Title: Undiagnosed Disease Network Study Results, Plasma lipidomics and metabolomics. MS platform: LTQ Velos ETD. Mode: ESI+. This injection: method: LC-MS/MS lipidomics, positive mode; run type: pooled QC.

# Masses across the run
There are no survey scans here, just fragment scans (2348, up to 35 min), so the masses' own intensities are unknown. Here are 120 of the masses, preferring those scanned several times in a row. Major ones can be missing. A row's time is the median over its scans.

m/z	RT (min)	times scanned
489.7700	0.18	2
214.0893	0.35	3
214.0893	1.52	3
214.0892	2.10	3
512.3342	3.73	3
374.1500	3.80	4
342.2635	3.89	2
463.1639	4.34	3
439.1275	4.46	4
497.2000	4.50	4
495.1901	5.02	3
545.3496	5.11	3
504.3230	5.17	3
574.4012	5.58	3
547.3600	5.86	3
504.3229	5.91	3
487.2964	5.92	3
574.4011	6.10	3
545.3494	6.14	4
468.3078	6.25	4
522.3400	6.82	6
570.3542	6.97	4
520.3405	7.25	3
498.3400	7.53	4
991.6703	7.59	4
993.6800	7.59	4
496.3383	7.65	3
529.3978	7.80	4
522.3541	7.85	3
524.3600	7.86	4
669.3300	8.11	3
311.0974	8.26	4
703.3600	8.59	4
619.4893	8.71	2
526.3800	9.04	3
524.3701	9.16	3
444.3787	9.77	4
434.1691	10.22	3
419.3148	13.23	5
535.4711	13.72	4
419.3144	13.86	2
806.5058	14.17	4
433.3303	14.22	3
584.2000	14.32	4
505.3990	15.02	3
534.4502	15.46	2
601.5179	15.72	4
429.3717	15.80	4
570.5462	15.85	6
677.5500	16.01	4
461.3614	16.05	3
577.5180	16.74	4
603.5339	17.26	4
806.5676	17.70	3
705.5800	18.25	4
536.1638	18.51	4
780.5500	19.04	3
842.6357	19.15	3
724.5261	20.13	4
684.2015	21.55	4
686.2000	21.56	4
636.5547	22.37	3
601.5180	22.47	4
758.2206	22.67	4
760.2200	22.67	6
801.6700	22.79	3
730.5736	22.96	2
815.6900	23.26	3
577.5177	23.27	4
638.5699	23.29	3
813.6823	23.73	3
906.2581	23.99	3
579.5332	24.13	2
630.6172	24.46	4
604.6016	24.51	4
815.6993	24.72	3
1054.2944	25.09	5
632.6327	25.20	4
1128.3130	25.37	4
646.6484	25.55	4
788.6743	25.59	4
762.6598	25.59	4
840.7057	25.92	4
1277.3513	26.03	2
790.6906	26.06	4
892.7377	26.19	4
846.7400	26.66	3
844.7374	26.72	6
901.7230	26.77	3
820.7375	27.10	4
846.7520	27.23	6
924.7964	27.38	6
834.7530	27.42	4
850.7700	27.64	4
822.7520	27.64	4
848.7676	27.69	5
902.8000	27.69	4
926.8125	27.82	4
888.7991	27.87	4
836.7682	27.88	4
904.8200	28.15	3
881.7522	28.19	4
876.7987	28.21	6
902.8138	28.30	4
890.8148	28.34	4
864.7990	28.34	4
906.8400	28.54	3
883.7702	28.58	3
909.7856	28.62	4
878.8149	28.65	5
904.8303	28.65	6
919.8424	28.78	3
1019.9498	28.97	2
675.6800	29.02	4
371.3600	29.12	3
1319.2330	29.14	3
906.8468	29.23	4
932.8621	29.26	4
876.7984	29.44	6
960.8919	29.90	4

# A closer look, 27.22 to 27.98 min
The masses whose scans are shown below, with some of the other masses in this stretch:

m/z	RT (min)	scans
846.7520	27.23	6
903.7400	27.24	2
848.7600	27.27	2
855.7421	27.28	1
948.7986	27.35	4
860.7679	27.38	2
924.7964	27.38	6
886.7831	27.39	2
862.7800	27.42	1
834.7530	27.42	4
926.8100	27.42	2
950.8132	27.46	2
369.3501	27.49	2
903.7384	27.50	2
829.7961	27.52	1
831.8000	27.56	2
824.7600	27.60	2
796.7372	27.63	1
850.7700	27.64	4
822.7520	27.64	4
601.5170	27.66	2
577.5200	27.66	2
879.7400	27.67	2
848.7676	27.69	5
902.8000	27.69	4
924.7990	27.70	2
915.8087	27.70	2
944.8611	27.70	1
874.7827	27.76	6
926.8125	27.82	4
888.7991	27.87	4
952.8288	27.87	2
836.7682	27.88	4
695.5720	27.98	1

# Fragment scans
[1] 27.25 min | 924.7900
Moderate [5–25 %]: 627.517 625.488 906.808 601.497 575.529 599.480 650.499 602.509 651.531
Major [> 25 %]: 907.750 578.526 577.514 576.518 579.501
The ion is C59H104NO6+. What was isolated is the M+2 isotope of that ion.

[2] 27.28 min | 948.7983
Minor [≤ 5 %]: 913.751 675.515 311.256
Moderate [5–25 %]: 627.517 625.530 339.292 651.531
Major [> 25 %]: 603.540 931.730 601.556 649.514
The ion is C61H106NO6+.

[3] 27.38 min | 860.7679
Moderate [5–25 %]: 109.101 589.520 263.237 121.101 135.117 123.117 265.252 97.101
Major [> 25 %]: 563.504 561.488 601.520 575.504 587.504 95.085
Lipid: TG 51:3 (C54H98O6, [M+NH4]+).
Fragment ions:
- 95.085 C7H11+
- 97.101 C7H13+
- 109.101 C8H13+
- 121.101 C9H13+
- 123.117 C9H15+
- 135.117 C10H15+
- 263.237 C18H31O+
- 265.252 C18H33O+
- 561.488 C36H65O4+
- 563.504 C36H67O4+
- 575.504 C37H67O4+
- 587.504 C38H67O4+
- 589.520 C38H69O4+
- 601.520 C39H69O4+

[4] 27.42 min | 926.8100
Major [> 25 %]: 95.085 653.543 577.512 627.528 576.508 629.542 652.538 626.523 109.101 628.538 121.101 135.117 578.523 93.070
The ion is C59H106NO6+. What was isolated is the M+2 isotope of that ion.

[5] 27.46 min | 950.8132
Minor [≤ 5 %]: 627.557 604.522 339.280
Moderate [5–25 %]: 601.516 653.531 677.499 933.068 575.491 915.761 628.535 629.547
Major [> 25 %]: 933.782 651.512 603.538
Ion formula probably C61H108NO6+.

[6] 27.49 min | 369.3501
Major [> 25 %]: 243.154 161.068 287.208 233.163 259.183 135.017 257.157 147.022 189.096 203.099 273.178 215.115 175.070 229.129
The ion is C27H45+. This scan alone may not settle the call. Some main peaks are unassigned, so the spectrum may be mixed.

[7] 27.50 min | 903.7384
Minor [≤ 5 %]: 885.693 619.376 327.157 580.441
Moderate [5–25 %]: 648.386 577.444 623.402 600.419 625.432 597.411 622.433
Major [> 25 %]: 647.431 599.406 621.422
The ion is C57H100NaO6+. This scan alone may not settle the call. Some main peaks are unassigned, so the spectrum may be mixed.

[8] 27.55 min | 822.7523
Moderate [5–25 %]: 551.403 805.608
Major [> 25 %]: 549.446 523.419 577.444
The ion is C51H100NO6+. This scan alone may not settle the call. Some main peaks are unassigned, so the spectrum may be mixed.

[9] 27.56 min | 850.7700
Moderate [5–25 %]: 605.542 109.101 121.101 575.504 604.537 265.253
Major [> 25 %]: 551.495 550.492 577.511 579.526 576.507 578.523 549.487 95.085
Fragments with one fitting formula: 121.101 C9H13+, 109.101 C8H13+, 95.085 C7H11+. Formula: undetermined. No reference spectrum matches.

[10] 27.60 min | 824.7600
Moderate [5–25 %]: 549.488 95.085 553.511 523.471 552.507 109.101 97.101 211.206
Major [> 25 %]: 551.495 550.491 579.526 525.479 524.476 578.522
Ion formula probably C51H100NO6+. What was isolated is the M+2 isotope of that ion.

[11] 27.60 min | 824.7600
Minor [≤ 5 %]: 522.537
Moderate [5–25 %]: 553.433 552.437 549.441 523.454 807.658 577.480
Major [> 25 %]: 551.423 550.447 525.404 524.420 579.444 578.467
Ion formula probably C51H100NO6+. What was isolated is the M+2 isotope of that ion.

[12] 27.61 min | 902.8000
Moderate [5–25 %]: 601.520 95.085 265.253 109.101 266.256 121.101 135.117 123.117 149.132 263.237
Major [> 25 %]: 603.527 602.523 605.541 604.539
Fragments with one fitting formula: 149.132 C11H17+, 135.117 C10H15+, 123.117 C9H15+, 121.101 C9H13+, 109.101 C8H13+, 95.085 C7H11+. Formula: undetermined. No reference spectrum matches.

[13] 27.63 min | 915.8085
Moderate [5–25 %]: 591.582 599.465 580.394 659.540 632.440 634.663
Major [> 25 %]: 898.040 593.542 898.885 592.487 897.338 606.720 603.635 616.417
Ion formula probably C57H107N2O6+. This ion alone may not settle the call.

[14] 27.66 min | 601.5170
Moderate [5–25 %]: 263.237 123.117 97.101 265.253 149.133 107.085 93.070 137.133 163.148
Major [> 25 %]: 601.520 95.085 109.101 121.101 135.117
Ion formula probably C39H69O4+.
Fragment ions:
- 93.070 C7H9+
- 95.085 C7H11+
- 97.101 C7H13+
- 107.085 C8H11+
- 109.101 C8H13+
- 121.101 C9H13+
- 123.117 C9H15+
- 135.117 C10H15+
- 137.133 C10H17+
- 149.133 C11H17+
- 163.148 C12H19+
- 263.237 C18H31O+
- 265.253 C18H33O+
- 601.520 precursor

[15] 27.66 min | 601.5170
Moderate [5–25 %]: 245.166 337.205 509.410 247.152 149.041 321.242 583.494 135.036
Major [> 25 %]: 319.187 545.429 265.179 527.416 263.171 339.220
Ion formula probably C39H69O4+. This scan alone may not settle the call. Some main peaks are unassigned, so the spectrum may be mixed.

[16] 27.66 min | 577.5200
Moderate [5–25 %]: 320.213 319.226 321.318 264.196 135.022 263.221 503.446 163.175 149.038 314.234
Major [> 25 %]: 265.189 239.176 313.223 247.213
The ion is C37H69O4+. This scan alone may not settle the call. Some main peaks are unassigned, so the spectrum may be mixed.

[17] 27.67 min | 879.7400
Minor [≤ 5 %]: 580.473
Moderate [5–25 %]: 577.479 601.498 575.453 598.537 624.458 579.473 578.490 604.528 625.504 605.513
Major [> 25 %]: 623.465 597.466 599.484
The ion is C55H100NaO6+. This scan alone may not settle the call.

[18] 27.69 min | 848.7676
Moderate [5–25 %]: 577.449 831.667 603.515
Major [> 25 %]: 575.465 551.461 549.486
The ion is C53H102NO6+. This scan alone may not settle the call. Some main peaks are unassigned, so the spectrum may be mixed.

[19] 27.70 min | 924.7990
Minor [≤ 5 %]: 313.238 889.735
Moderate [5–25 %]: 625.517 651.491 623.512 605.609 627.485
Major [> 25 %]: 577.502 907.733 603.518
Ion formula probably C59H106NO6+.

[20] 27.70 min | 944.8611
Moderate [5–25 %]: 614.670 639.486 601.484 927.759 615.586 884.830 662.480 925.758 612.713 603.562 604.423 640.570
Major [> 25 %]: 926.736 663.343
Ion formula probably C60H114NO6+.

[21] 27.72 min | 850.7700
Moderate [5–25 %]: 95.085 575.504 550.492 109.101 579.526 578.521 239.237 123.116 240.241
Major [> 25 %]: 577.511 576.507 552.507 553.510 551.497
Fragments with one fitting formula: 123.116 C9H15+, 109.101 C8H13+, 95.085 C7H11+. Formula: undetermined. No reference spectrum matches.

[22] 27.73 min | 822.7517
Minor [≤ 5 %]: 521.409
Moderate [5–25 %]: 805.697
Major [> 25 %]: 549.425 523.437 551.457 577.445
Ion formula probably C51H100NO6+. Some main peaks are unassigned, so the spectrum may be mixed.

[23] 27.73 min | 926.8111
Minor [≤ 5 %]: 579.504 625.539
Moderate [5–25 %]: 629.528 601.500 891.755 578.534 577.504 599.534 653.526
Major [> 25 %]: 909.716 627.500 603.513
The ion is C59H108NO6+. This scan alone may not settle the call. Some main peaks are unassigned, so the spectrum may be mixed.

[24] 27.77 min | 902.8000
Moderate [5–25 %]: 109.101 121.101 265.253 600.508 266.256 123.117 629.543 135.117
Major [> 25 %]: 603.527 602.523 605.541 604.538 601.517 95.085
Fragments with one fitting formula: 135.117 C10H15+, 123.117 C9H15+, 121.101 C9H13+, 109.101 C8H13+, 95.085 C7H11+. Formula: undetermined. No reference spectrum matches.

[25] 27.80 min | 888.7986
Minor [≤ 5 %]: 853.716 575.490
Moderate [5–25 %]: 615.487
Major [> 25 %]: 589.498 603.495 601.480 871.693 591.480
Ion formula probably C56H106NO6+. This scan alone may not settle the call. Some main peaks are unassigned, so the spectrum may be mixed.

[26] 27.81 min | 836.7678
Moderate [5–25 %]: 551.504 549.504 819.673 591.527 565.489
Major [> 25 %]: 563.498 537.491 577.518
Ion formula probably C52H102NO6+. This scan alone may not settle the call.

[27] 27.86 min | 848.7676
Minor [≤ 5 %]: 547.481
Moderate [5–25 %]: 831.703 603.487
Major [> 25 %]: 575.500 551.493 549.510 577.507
The ion is C53H102NO6+.

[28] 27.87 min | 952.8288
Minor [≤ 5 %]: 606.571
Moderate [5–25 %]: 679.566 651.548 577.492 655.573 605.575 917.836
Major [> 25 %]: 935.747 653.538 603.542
Ion formula probably C61H110NO6+. This scan alone may not settle the call.

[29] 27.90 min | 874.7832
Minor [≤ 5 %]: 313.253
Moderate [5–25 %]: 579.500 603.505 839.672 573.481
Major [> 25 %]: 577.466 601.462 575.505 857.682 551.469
Ion formula probably C55H104NO6+.

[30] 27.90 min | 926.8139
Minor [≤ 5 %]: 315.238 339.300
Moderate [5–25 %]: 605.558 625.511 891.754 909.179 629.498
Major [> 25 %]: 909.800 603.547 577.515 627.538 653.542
The ion is C59H108NO6+. This scan alone may not settle the call.

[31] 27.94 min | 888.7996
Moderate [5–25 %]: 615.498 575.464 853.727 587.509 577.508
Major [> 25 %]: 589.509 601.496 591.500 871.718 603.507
The ion is C56H106NO6+. Some main peaks are unassigned, so the spectrum may be mixed.

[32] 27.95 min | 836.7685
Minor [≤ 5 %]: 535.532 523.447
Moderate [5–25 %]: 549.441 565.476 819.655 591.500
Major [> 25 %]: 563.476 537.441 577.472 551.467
Ion formula probably C52H102NO6+. Some main peaks are unassigned, so the spectrum may be mixed.

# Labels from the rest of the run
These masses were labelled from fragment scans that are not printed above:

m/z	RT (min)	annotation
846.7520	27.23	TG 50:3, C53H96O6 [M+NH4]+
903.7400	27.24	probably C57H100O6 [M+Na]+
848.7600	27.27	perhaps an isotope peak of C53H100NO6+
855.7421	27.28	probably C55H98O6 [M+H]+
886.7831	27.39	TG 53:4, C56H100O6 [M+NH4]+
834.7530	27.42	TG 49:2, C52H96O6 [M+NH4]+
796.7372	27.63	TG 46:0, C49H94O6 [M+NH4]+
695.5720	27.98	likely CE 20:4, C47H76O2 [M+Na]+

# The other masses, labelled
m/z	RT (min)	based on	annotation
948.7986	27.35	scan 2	probably C61H106NO6+
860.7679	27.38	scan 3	TG 51:3, C54H98O6 [M+NH4]+
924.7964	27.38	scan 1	perhaps an isotope peak of C59H104NO6+
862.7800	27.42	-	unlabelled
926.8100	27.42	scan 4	perhaps an isotope peak of C59H106NO6+
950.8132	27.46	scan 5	tentatively C61H108NO6+
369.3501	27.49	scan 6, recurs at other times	probably C27H45+ (the spectrum may be mixed) (perhaps background, or a peak's tail)
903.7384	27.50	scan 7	probably C57H100NaO6+ (the spectrum may be mixed)
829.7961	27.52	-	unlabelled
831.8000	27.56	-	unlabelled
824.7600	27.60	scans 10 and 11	perhaps an isotope peak of C51H100NO6+
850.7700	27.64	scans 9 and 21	unlabelled
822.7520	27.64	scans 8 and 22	probably C51H100NO6+ (the spectrum may be mixed)
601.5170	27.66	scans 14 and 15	tentatively C39H69O4+
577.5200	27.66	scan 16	probably C37H69O4+ (the spectrum may be mixed)
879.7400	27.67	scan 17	probably C55H100NaO6+
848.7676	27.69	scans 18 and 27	probably C53H102NO6+ (the spectrum may be mixed)
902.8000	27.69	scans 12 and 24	unlabelled
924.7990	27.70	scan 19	tentatively C59H106NO6+
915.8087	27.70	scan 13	tentatively C57H107N2O6+
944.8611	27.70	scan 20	tentatively C60H114NO6+
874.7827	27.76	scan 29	tentatively C55H104NO6+
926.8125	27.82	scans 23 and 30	probably C59H108NO6+ (the spectrum may be mixed)
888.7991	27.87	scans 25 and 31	tentatively C56H106NO6+ (the spectrum may be mixed)
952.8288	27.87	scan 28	tentatively C61H110NO6+
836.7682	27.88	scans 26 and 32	tentatively C52H102NO6+